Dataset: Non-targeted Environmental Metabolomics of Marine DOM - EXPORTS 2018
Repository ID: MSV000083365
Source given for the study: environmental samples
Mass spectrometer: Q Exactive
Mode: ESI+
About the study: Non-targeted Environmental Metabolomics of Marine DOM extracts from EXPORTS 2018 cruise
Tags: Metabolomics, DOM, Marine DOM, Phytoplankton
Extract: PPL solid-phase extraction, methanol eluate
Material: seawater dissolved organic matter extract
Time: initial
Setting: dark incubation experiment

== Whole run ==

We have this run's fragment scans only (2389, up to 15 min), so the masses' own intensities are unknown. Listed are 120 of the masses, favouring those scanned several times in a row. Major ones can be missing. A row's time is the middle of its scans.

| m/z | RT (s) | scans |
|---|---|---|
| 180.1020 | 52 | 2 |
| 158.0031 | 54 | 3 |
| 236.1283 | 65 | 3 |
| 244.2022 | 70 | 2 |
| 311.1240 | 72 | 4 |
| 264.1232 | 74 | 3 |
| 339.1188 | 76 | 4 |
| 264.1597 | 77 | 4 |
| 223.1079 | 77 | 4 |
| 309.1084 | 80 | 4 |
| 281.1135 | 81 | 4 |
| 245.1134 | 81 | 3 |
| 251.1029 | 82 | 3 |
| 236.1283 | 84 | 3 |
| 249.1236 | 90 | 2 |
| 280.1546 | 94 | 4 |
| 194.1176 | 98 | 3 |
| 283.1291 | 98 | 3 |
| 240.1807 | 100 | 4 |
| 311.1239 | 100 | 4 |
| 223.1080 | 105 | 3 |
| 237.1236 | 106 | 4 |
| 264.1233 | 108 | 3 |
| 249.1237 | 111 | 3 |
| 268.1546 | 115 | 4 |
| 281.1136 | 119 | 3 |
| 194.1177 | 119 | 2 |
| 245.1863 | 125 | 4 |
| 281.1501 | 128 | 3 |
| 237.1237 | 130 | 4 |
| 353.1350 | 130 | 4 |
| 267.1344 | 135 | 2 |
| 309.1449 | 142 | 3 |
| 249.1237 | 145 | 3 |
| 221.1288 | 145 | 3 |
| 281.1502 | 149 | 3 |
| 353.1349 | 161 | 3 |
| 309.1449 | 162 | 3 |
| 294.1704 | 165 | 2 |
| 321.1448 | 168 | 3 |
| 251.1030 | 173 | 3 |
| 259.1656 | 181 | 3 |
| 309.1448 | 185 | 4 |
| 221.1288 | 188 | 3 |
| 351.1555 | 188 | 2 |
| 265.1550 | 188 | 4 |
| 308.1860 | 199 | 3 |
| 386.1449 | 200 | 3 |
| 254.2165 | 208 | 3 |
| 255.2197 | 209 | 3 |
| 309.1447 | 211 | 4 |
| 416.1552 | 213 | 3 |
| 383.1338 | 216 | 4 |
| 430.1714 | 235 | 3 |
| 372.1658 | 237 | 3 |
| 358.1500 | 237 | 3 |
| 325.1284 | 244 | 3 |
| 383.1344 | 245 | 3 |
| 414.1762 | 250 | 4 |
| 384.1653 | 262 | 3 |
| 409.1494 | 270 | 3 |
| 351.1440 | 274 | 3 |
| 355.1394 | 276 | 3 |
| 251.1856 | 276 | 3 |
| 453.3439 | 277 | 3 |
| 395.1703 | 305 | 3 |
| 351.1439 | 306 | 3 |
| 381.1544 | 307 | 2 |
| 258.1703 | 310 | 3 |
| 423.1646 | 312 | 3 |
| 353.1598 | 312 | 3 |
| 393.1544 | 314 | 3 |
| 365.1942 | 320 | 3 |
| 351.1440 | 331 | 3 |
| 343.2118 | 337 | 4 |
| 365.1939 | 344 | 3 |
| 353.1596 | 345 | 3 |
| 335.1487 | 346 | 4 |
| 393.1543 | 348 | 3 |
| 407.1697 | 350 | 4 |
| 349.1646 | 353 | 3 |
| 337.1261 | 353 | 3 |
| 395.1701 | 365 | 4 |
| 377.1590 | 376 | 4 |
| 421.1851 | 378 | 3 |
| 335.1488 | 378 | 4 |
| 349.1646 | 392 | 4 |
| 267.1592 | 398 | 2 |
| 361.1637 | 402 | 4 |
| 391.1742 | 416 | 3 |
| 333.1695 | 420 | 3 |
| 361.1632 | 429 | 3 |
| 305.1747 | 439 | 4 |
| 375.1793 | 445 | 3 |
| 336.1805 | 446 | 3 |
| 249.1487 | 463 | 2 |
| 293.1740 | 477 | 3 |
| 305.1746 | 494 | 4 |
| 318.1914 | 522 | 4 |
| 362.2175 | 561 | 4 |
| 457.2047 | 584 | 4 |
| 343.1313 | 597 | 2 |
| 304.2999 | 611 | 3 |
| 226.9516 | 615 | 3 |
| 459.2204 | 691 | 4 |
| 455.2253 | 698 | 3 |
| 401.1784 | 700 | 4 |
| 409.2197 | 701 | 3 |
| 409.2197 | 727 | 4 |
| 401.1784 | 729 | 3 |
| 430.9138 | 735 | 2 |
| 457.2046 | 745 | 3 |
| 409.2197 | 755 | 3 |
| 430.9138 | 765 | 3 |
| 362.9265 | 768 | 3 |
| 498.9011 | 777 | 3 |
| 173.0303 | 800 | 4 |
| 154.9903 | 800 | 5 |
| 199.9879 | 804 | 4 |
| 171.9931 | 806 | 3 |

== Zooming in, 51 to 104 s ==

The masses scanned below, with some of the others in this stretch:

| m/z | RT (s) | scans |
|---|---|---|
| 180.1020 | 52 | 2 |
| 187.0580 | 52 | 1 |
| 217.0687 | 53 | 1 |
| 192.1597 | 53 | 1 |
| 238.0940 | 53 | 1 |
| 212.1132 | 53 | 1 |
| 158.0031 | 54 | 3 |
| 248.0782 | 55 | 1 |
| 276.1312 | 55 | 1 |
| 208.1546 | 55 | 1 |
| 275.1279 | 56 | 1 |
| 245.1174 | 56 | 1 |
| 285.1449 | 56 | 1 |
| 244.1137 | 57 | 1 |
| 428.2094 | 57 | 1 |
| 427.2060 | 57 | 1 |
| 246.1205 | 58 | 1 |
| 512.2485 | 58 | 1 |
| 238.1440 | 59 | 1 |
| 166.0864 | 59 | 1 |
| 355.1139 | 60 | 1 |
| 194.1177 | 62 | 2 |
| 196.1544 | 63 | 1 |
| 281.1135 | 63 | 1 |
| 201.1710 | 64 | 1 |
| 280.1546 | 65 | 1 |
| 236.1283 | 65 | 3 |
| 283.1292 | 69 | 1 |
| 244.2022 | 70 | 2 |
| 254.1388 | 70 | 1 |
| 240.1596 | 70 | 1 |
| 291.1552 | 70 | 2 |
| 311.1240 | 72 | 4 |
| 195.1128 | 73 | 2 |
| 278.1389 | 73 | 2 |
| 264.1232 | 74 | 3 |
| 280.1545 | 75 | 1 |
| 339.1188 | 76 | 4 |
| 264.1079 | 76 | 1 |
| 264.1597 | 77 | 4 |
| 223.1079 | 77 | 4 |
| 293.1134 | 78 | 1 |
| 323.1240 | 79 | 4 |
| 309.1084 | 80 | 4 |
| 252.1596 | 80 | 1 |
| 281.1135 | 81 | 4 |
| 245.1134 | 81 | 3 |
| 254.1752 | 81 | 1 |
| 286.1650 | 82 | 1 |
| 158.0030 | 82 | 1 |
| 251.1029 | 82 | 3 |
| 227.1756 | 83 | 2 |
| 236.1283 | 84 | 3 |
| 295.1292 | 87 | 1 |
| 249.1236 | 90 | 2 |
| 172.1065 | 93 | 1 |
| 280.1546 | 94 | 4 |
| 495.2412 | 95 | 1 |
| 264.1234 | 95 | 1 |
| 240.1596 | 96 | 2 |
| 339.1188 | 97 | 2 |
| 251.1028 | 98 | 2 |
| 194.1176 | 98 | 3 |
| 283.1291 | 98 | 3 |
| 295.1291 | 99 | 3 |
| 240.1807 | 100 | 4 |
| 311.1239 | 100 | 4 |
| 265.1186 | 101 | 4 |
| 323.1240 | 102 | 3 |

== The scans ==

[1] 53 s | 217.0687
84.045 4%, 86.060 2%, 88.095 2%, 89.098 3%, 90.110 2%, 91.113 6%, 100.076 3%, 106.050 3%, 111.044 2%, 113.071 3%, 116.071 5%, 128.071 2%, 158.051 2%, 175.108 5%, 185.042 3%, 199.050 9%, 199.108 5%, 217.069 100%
Mass differences fit CH4O to 185.042. Fragments with one fitting formula: 113.071 C5H9N2O+, 106.050 C3H8NO3+, 86.060 C4H8NO+, 84.045 C4H6NO+. Formula: undetermined. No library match.

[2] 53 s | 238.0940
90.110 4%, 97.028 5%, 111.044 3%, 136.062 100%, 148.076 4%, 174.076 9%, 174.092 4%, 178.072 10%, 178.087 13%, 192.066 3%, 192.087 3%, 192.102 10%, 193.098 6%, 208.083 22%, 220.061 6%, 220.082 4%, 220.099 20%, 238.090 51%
Tentative composition C9H12N5O3+.
Peaks:
  97.028 = C5H5O2+
  136.062 = C5H6N5+
  178.072 = C7H8N5O+ (C2H4O2 lost)
  208.083 = C8H10N5O2+ (CH2O lost)
  220.082 = C9H10N5O2+ (H2O lost)

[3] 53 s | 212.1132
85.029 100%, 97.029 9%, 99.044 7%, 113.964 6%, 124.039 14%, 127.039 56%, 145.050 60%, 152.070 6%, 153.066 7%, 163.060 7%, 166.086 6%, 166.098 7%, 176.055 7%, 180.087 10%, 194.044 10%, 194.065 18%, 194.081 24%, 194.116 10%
[M+NH4]+ of C7H14O6; a weak lead is Methyl beta-galactoside, COC1OC(CO)C(O)C(O)C1O or something close to it.
Peaks:
  85.029 = C4H5O2+
  97.029 = C5H5O2+
  99.044 = C5H7O2+
  127.039 = C6H7O3+
  145.050 = C6H9O4+
  163.060 = C6H11O5+
  180.087 = C6H14NO5+ (CH4O lost)
Candidates for C7H14O6 [M+NH4]+, with the chance of each:
  0.18 Methyl beta-galactoside, COC1OC(CO)C(O)C(O)C1O
  0.82 other

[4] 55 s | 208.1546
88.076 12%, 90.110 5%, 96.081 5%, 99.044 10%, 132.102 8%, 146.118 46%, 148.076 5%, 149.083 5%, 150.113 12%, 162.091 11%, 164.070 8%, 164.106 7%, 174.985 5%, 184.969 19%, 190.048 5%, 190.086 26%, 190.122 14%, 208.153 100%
Tentative composition C9H22NO4+.

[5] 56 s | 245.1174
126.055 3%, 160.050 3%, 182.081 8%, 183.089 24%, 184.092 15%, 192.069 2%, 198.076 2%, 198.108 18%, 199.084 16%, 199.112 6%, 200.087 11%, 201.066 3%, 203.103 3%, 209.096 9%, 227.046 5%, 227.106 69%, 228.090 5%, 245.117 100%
Mass differences fit H2O to 227.106, 2 H2O to 209.096. Formula: undetermined. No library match.

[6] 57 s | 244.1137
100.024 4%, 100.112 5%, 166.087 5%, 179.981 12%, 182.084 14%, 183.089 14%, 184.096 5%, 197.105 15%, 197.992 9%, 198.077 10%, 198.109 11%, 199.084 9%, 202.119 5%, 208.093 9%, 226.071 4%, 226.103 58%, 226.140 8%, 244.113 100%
Mass differences fit H2O to 226.103, 2 H2O to 208.093, CH2O2 to 198.109. Fragments with one fitting formula: 166.087 C9H12NO2+. Formula: undetermined. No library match.

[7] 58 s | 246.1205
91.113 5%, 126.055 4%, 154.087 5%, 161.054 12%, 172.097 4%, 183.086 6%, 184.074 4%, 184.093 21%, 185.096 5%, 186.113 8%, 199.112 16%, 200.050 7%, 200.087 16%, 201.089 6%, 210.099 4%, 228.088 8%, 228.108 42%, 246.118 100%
Fragments with one fitting formula: 172.097 C8H14NO3+, 154.087 C8H12NO2+, 126.055 C6H8NO2+. Formula: undetermined. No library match.

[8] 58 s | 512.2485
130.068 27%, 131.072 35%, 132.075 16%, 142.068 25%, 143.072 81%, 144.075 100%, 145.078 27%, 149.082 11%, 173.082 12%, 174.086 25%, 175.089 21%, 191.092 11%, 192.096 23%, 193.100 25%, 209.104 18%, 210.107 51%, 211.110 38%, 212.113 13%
Fragments with one fitting formula: 173.082 C9H9N4+, 149.082 C7H9N4+. Formula: undetermined. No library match.

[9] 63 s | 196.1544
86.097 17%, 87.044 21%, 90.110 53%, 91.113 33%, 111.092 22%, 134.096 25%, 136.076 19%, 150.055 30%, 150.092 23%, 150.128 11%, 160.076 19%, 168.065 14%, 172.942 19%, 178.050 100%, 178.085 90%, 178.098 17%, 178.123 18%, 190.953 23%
Fragments with one fitting formula: 111.092 C6H11N2+. Formula: undetermined. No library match.

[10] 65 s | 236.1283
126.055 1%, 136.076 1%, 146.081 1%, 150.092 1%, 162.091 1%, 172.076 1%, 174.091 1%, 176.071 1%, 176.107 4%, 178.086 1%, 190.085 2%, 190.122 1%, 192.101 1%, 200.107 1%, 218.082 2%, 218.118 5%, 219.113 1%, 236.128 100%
C13H18NO3+; most likely C13H17NO3 as [M+H]+. No structure assigned.
Peaks:
  126.055 = C6H8NO2+
  136.076 = C8H10NO+
  146.081 = C6H12NO3+ (C7H6 lost)
  150.092 = C9H12NO+ (C4H6O2 lost)
  162.091 = C10H12NO+ (C3H6O2 lost)
  172.076 = C11H10NO+
  174.091 = C11H12NO+ (C2H6O2 lost)
  176.071 = C10H10NO2+ (C3H8O lost)
  176.107 = C11H14NO+ (C2H4O2 lost)
  178.086 = C10H12NO2+ (C3H6O lost)
  190.085 = C11H12NO2+ (C2H6O lost)
  190.122 = C12H16NO+ (CH2O2 lost)
  192.101 = C11H14NO2+ (C2H4O lost)
  200.107 = C13H14NO+ (2 H2O lost)
  218.118 = C13H16NO2+ (H2O lost)
  236.128 = precursor
Candidates for C13H17NO3 [M+H]+, with the chance of each:
  0.17 Virosine B, O=C1C=C2CC3C(O)CC2(O1)C1CCCCN31
  0.04 O=C1C=C2CC(O)C3CC2(O1)C1CCCCN31
  0.03 O=C1C=C2C(O)CC3CC2(O1)C1CCCCN31
  0.76 other

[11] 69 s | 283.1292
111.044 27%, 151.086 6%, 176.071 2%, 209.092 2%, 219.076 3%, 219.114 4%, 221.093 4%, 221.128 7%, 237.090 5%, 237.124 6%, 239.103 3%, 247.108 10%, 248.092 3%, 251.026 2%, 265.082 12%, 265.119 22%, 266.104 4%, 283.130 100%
Tentative composition C13H19N2O5+.
Peaks:
  111.044 = C6H7O2+
  151.086 = C8H11N2O+
  176.071 = C10H10NO2+
  209.092 = C10H13N2O3+ (C3H6O2 lost)
  219.076 = C11H11N2O3+
  219.114 = C12H15N2O2+ (CH2O2 + H2O lost)
  221.093 = C11H13N2O3+ (C2H6O2 lost)
  221.128 = C12H17N2O2+ (CH2O3 lost)
  237.124 = C12H17N2O3+ (CH2O2 lost)
  239.103 = C11H15N2O4+ (C2H4O lost)
  247.108 = C13H15N2O3+ (2 H2O lost)
  248.092 = C13H14NO4+ (H2O + NH3 lost)
  265.119 = C13H17N2O4+ (H2O lost)
  283.130 = precursor

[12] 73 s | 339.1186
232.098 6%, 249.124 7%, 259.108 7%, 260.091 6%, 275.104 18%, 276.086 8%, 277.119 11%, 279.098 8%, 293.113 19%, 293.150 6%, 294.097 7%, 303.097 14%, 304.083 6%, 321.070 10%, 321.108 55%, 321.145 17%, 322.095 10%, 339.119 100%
C15H19N2O7+; most likely C15H18N2O7 as [M+H]+. No structure assigned.
Peaks:
  232.098 = C13H14NO3+
  249.124 = C13H17N2O3+ (C2H2O4 lost)
  259.108 = C14H15N2O3+ (CH4O4 lost)
  260.091 = C14H14NO4+ (CH5NO3 lost)
  276.086 = C14H14NO5+ (CH5NO2 lost)
  277.119 = C14H17N2O4+ (CH2O3 lost)
  279.098 = C13H15N2O5+ (C2H4O2 lost)
  293.113 = C14H17N2O5+ (CH2O2 lost)
  294.097 = C14H16NO6+ (CH3NO lost)
  303.097 = C15H15N2O5+ (2 H2O lost)
  304.083 = C15H14NO6+ (H2O + NH3 lost)
  321.108 = C15H17N2O6+ (H2O lost)
  339.119 = precursor

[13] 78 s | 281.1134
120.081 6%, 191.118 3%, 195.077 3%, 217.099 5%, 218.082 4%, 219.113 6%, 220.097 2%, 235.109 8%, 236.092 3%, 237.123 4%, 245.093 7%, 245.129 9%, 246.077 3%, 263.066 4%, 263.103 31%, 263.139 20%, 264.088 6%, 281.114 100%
C13H17N2O5+; most likely C13H16N2O5 as [M+H]+. No structure assigned. This scan alone may not settle the call.
Peaks:
  120.081 = C8H10N+
  191.118 = C11H15N2O+ (C2H2O4 lost)
  195.077 = C9H11N2O3+ (C4H6O2 lost)
  219.113 = C12H15N2O2+ (CH2O3 lost)
  220.097 = C12H14NO3+ (CH3NO2 lost)
  235.109 = C12H15N2O3+ (CH2O2 lost)
  236.092 = C12H14NO4+ (CH3NO lost)
  237.123 = C12H17N2O3+ (CO2 lost)
  245.093 = C13H13N2O3+ (2 H2O lost)
  246.077 = C13H12NO4+ (H2O + NH3 lost)
  263.103 = C13H15N2O4+ (H2O lost)
  264.088 = C13H14NO5+ (NH3 lost)
  281.114 = precursor

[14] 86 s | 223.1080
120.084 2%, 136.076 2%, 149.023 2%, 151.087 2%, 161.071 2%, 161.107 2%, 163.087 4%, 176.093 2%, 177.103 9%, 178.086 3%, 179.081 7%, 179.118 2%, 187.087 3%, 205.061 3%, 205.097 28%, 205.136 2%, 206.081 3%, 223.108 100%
Composition C11H15N2O3+; not identified further.
Peaks:
  136.076 = C8H10NO+ (C3H5NO2 lost)
  149.023 = C8H5O3+ (C3H10N2 lost)
  151.087 = C8H11N2O+ (C3H4O2 lost)
  161.071 = C9H9N2O+ (C2H6O2 lost)
  161.107 = C10H13N2+ (CH2O3 lost)
  163.087 = C9H11N2O+ (C2H4O2 lost)
  177.103 = C10H13N2O+ (CH2O2 lost)
  178.086 = C10H12NO2+ (CH3NO lost)
  179.081 = C9H11N2O2+ (C2H4O lost)
  179.118 = C10H15N2O+ (CO2 lost)
  187.087 = C11H11N2O+ (2 H2O lost)
  205.097 = C11H13N2O2+ (H2O lost)
  206.081 = C11H12NO3+ (NH3 lost)
  223.108 = precursor

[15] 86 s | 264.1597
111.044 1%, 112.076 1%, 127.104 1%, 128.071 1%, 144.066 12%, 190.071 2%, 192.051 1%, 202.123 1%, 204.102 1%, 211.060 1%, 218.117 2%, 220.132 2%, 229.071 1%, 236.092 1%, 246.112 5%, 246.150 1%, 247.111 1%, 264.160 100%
Tentative composition C15H22NO3+.
Peaks:
  111.044 = C6H7O2+
  112.076 = C6H10NO+
  128.071 = C6H10NO2+
  144.066 = C6H10NO3+
  202.123 = C13H16NO+ (C2H6O2 lost)
  204.102 = C12H14NO2+ (C3H8O lost)
  218.117 = C13H16NO2+ (C2H6O lost)
  246.150 = C15H20NO2+ (H2O lost)
  264.160 = precursor

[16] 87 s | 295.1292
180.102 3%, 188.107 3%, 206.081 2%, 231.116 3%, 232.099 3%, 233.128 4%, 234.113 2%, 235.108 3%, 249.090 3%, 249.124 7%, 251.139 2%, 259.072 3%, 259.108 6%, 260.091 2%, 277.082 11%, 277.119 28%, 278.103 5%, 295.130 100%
Composition C14H19N2O5+; not identified further.
Peaks:
  180.102 = C10H14NO2+
  188.107 = C12H14NO+
  206.081 = C11H12NO3+ (C3H7NO2 lost)
  233.128 = C13H17N2O2+ (CH2O3 lost)
  234.113 = C13H16NO3+ (CH3NO2 lost)
  235.108 = C12H15N2O3+ (C2H4O2 lost)
  249.124 = C13H17N2O3+ (CH2O2 lost)
  251.139 = C13H19N2O3+ (CO2 lost)
  259.108 = C14H15N2O3+ (2 H2O lost)
  260.091 = C14H14NO4+ (H2O + NH3 lost)
  277.119 = C14H17N2O4+ (H2O lost)
  278.103 = C14H16NO5+ (NH3 lost)
  295.130 = precursor

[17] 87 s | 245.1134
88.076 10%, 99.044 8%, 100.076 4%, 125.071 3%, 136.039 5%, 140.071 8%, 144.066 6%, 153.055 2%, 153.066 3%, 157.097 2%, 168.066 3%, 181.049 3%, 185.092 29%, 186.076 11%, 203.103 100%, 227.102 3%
Composition C10H17N2O5+; not identified further. Class: Carboxylic acids and derivatives.
Peaks:
  88.076 = C4H10NO+
  99.044 = C5H7O2+
  136.039 = C7H6NO2+
  140.071 = C7H10NO2+
  144.066 = C6H10NO3+
  185.092 = C8H13N2O3+ (C2H4O2 lost)
  186.076 = C8H12NO4+ (C2H5NO lost)
  203.103 = C8H15N2O4+ (C2H2O lost)

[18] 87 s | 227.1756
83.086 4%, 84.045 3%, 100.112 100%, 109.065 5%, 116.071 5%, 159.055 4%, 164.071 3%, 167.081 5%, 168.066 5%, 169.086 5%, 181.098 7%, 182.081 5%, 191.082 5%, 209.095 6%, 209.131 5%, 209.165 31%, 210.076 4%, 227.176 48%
Composition C12H23N2O2+; not identified further.
Peaks:
  83.086 = C6H11+
  100.112 = C6H14N+
  109.065 = C7H9O+
  116.071 = C5H10NO2+
  209.165 = C12H21N2O+ (H2O lost)
  227.176 = precursor

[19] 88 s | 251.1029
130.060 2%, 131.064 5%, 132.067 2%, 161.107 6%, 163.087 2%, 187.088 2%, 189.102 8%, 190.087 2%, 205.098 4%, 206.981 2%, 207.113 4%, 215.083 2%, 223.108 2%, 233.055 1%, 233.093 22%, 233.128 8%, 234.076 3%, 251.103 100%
Composition C12H15N2O4+; not identified further.
Peaks:
  161.107 = C10H13N2+ (C2H2O4 lost)
  163.087 = C9H11N2O+ (C3H4O3 lost)
  189.102 = C11H13N2O+ (CH2O3 lost)
  190.087 = C11H12NO2+ (CH3NO2 lost)
  207.113 = C11H15N2O2+ (CO2 lost)
  223.108 = C11H15N2O3+ (CO lost)
  233.093 = C12H13N2O3+ (H2O lost)
  234.076 = C12H12NO4+ (NH3 lost)
  251.103 = precursor

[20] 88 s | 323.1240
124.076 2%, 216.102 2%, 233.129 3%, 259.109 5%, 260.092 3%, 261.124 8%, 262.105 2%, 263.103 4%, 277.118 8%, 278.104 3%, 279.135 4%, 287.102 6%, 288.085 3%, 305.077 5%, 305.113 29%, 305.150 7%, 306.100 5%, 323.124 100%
Composition C15H19N2O6+; not identified further.
Peaks:
  124.076 = C7H10NO+
  216.102 = C13H14NO2+
  233.129 = C13H17N2O2+ (C2H2O4 lost)
  260.092 = C14H14NO4+ (CH5NO2 lost)
  261.124 = C14H17N2O3+ (CH2O3 lost)
  263.103 = C13H15N2O4+ (C2H4O2 lost)
  277.118 = C14H17N2O4+ (CH2O2 lost)
  287.102 = C15H15N2O4+ (2 H2O lost)
  305.113 = C15H17N2O5+ (H2O lost)
  323.124 = precursor

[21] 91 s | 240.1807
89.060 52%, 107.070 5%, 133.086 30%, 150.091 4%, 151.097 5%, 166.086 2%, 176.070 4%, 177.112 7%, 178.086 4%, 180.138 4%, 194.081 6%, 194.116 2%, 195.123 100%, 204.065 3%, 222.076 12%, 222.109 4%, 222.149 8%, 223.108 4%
C10H26NO5+; most likely C10H22O5 as [M+NH4]+. No structure assigned. This scan alone may not settle the call.
Peaks:
  89.060 = C4H9O2+
  107.070 = C4H11O3+
  151.097 = C6H15O4+ (C4H11NO lost)
  177.112 = C8H17O4+
  195.123 = C8H19O5+ (C2H7N lost)

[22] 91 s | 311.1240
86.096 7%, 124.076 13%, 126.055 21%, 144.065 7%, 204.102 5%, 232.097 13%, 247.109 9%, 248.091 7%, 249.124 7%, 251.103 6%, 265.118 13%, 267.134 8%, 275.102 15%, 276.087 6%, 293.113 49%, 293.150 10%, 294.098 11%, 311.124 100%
C14H19N2O6+; most likely C14H18N2O6 as [M+H]+. No structure assigned.
Peaks:
  86.096 = C5H12N+
  124.076 = C7H10NO+
  126.055 = C6H8NO2+
  144.065 = C6H10NO3+
  204.102 = C12H14NO2+
  232.097 = C13H14NO3+ (CH5NO3 lost)
  248.091 = C13H14NO4+ (CH5NO2 lost)
  249.124 = C13H17N2O3+ (CH2O3 lost)
  251.103 = C12H15N2O4+ (C2H4O2 lost)
  265.118 = C13H17N2O4+ (CH2O2 lost)
  267.134 = C13H19N2O4+ (CO2 lost)
  275.102 = C14H15N2O4+ (2 H2O lost)
  276.087 = C14H14NO5+ (H2O + NH3 lost)
  293.113 = C14H17N2O5+ (H2O lost)
  294.098 = C14H16NO6+ (NH3 lost)
  311.124 = precursor

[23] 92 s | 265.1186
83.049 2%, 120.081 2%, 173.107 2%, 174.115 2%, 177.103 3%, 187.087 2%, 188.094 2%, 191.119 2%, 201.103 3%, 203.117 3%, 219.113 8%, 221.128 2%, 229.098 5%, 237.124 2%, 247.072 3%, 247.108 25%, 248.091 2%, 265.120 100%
Composition C13H17N2O4+; not identified further.
Peaks:
  83.049 = C5H7O+
  120.081 = C8H10N+
  173.107 = C11H13N2+ (C2H4O4 lost)
  177.103 = C10H13N2O+ (C3H4O3 lost)
  187.087 = C11H11N2O+ (C2H6O3 lost)
  191.119 = C11H15N2O+ (C2H2O3 lost)
  201.103 = C12H13N2O+ (CH2O2 + H2O lost)
  203.117 = C12H15N2O+ (CH2O3 lost)
  219.113 = C12H15N2O2+ (CH2O2 lost)
  221.128 = C12H17N2O2+ (CO2 lost)
  229.098 = C13H13N2O2+ (2 H2O lost)
  237.124 = C12H17N2O3+ (CO lost)
  247.108 = C13H15N2O3+ (H2O lost)
  248.091 = C13H14NO4+ (NH3 lost)
  265.120 = precursor

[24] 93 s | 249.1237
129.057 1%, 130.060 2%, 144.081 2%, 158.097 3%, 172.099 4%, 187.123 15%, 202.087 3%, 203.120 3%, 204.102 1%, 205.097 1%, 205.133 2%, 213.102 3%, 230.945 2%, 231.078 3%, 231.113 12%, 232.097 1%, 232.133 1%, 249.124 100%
Composition C13H17N2O3+; not identified further.
Peaks:
  144.081 = C10H10N+
  158.097 = C11H12N+ (C2H5NO3 lost)
  172.099 = C11H12N2+•
  187.123 = C12H15N2+ (CH2O3 lost)
  202.087 = C12H12NO2+ (CH5NO lost)
  204.102 = C12H14NO2+ (CH3NO lost)
  205.097 = C11H13N2O2+ (C2H4O lost)
  205.133 = C12H17N2O+ (CO2 lost)
  213.102 = C13H13N2O+ (2 H2O lost)
  231.113 = C13H15N2O2+ (H2O lost)
  232.097 = C13H14NO3+ (NH3 lost)
  249.124 = precursor

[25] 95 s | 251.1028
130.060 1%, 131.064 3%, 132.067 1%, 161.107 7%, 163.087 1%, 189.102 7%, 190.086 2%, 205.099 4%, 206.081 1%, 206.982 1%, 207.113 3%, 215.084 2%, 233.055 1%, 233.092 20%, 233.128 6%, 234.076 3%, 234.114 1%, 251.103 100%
Composition C12H15N2O4+; not identified further.
Peaks:
  161.107 = C10H13N2+ (C2H2O4 lost)
  163.087 = C9H11N2O+ (C3H4O3 lost)
  189.102 = C11H13N2O+ (CH2O3 lost)
  190.086 = C11H12NO2+ (CH3NO2 lost)
  206.081 = C11H12NO3+ (CH3NO lost)
  207.113 = C11H15N2O2+ (CO2 lost)
  233.092 = C12H13N2O3+ (H2O lost)
  234.076 = C12H12NO4+ (NH3 lost)
  251.103 = precursor

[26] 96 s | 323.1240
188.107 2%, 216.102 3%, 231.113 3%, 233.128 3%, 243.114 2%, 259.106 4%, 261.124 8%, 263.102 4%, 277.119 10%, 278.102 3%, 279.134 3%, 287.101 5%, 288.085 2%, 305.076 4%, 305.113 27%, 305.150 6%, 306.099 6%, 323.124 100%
Composition C15H19N2O6+; not identified further.
Peaks:
  188.107 = C12H14NO+
  216.102 = C13H14NO2+
  231.113 = C13H15N2O2+ (C2H4O4 lost)
  233.128 = C13H17N2O2+ (C2H2O4 lost)
  243.114 = C14H15N2O2+ (CH4O4 lost)
  261.124 = C14H17N2O3+ (CH2O3 lost)
  263.102 = C13H15N2O4+ (C2H4O2 lost)
  277.119 = C14H17N2O4+ (CH2O2 lost)
  278.102 = C14H16NO5+ (CH3NO lost)
  279.134 = C14H19N2O4+ (CO2 lost)
  305.113 = C15H17N2O5+ (H2O lost)
  323.124 = precursor

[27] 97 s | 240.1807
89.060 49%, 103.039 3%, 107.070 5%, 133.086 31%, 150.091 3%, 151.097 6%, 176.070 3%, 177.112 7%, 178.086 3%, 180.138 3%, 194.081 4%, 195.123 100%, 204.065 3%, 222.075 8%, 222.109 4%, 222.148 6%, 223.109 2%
C10H26NO5+; most likely C10H22O5 as [M+NH4]+. No structure assigned. Class: Organooxygen compounds.
Peaks:
  89.060 = C4H9O2+
  107.070 = C4H11O3+
  151.097 = C6H15O4+ (C4H11NO lost)
  177.112 = C8H17O4+
  195.123 = C8H19O5+ (C2H7N lost)
Candidates for C10H22O5 [M+NH4]+, with the chance of each:
  0.43 3,6,9,12-Tetraoxatetradecan-1-ol, CCOCCOCCOCCOCCO
  0.57 other

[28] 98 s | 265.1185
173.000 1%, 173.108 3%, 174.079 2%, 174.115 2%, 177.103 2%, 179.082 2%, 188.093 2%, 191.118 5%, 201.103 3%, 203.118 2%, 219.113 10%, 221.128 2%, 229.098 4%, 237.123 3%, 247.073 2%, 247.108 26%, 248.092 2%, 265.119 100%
Composition C13H17N2O4+; not identified further.
Peaks:
  173.108 = C11H13N2+ (C2H4O4 lost)
  179.082 = C9H11N2O2+ (C4H6O2 lost)
  191.118 = C11H15N2O+ (C2H2O3 lost)
  203.118 = C12H15N2O+ (CH2O3 lost)
  219.113 = C12H15N2O2+ (CH2O2 lost)
  221.128 = C12H17N2O2+ (CO2 lost)
  237.123 = C12H17N2O3+ (CO lost)
  247.108 = C13H15N2O3+ (H2O lost)
  248.092 = C13H14NO4+ (NH3 lost)
  265.119 = precursor

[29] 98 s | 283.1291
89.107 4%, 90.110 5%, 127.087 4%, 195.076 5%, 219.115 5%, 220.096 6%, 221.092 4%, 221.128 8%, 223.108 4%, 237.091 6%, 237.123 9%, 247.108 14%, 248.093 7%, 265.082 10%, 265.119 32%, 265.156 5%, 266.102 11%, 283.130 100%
Composition C13H19N2O5+; not identified further.
Peaks:
  89.107 = C4H13N2+
  127.087 = C6H11N2O+
  195.076 = C9H11N2O3+ (C4H8O2 lost)
  220.096 = C12H14NO3+ (CH5NO2 lost)
  221.092 = C11H13N2O3+ (C2H6O2 lost)
  221.128 = C12H17N2O2+ (CH2O3 lost)
  223.108 = C11H15N2O3+ (C2H4O2 lost)
  237.123 = C12H17N2O3+ (CH2O2 lost)
  247.108 = C13H15N2O3+ (2 H2O lost)
  265.119 = C13H17N2O4+ (H2O lost)
  266.102 = C13H16NO5+ (NH3 lost)
  283.130 = precursor

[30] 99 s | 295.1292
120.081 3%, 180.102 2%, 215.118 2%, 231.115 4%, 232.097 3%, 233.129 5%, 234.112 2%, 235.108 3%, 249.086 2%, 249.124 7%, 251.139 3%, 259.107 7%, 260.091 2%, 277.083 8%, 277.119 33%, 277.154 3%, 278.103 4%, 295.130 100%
Composition C14H19N2O5+; not identified further.
Peaks:
  120.081 = C8H10N+
  180.102 = C10H14NO2+
  215.118 = C13H15N2O+ (CH4O4 lost)
  232.097 = C13H14NO3+ (CH5NO2 lost)
  233.129 = C13H17N2O2+ (CH2O3 lost)
  234.112 = C13H16NO3+ (CH3NO2 lost)
  235.108 = C12H15N2O3+ (C2H4O2 lost)
  249.086 = C12H13N2O4+ (C2H6O lost)
  249.124 = C13H17N2O3+ (CH2O2 lost)
  251.139 = C13H19N2O3+ (CO2 lost)
  259.107 = C14H15N2O3+ (2 H2O lost)
  260.091 = C14H14NO4+ (H2O + NH3 lost)
  277.119 = C14H17N2O4+ (H2O lost)
  278.103 = C14H16NO5+ (NH3 lost)
  295.130 = precursor

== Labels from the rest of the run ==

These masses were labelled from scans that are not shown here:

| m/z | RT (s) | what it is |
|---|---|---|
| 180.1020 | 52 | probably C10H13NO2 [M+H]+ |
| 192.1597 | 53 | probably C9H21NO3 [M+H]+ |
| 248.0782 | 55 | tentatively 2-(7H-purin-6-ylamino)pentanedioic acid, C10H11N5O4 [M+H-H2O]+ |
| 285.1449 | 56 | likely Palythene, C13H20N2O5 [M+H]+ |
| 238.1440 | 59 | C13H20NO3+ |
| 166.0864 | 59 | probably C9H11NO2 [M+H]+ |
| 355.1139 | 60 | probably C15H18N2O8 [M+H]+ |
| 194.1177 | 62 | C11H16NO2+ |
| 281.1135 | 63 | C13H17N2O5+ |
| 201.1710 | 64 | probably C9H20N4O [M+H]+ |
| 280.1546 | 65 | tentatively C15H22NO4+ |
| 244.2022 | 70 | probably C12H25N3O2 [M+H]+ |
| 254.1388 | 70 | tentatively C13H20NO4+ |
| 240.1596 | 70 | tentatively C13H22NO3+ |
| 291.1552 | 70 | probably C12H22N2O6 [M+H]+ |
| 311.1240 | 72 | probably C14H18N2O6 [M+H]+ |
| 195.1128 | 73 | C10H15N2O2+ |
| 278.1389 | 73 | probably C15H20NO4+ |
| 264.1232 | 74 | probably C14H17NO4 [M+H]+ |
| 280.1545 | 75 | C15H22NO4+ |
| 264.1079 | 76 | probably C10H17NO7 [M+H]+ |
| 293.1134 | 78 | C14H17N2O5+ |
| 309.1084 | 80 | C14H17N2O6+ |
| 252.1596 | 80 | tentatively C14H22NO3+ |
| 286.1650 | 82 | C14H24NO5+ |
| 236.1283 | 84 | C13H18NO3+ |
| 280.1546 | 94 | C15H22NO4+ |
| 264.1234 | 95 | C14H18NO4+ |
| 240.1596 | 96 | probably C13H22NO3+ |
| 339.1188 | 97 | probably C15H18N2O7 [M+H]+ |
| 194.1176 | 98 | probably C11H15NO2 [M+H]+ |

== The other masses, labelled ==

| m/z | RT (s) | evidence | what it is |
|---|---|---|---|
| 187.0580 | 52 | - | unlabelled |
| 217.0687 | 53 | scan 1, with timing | probably [M+Na]+ of the molecule that gives 212.1132 (tentatively Methyl beta-galactoside or an isomer) |
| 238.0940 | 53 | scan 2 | tentatively C9H12N5O3+ |
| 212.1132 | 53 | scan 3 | tentatively Methyl beta-galactoside or an isomer, C7H14O6 [M+NH4]+ |
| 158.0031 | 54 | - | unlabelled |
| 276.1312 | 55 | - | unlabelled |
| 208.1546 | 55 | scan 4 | tentatively C9H22NO4+ |
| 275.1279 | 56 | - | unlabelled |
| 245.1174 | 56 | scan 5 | unlabelled |
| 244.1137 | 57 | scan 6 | unlabelled |
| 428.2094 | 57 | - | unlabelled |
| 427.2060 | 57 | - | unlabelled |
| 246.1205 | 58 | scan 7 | unlabelled |
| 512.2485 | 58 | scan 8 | unlabelled |
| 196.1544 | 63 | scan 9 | unlabelled |
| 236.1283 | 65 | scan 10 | probably C13H17NO3 [M+H]+ |
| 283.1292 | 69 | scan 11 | tentatively C13H19N2O5+ |
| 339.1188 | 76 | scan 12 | probably C15H18N2O7 [M+H]+ |
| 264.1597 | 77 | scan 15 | tentatively C15H22NO3+ |
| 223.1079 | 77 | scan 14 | C11H15N2O3+ |
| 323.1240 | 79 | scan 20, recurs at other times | C15H19N2O6+ (perhaps background, or a peak's tail) |
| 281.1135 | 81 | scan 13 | probably C13H16N2O5 [M+H]+ |
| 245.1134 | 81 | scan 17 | C10H17N2O5+ |
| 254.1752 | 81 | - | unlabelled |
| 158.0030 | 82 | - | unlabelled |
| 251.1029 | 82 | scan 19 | C12H15N2O4+ |
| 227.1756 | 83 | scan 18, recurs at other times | C12H23N2O2+ (perhaps background, or a peak's tail) |
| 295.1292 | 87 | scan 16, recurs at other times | C14H19N2O5+ (perhaps background, or a peak's tail) |
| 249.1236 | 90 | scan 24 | C13H17N2O3+ |
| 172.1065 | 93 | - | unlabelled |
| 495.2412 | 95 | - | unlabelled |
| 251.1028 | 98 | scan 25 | C12H15N2O4+ |
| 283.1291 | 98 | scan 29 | C13H19N2O5+ |
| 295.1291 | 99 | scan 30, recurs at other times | C14H19N2O5+ (perhaps background, or a peak's tail) |
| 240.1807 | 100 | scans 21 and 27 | probably C10H22O5 [M+NH4]+ |
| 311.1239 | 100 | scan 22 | probably C14H18N2O6 [M+H]+ |
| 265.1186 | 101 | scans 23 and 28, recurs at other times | C13H17N2O4+ (perhaps background, or a peak's tail) |
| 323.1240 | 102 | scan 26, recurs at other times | C15H19N2O6+ (perhaps background, or a peak's tail) |

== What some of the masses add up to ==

- At 53 s, 2 masses probably come from one molecule, tentatively Methyl beta-galactoside or an isomer (C7H14O6): 212.1132 [M+NH4]+ and 217.0687 [M+Na]+.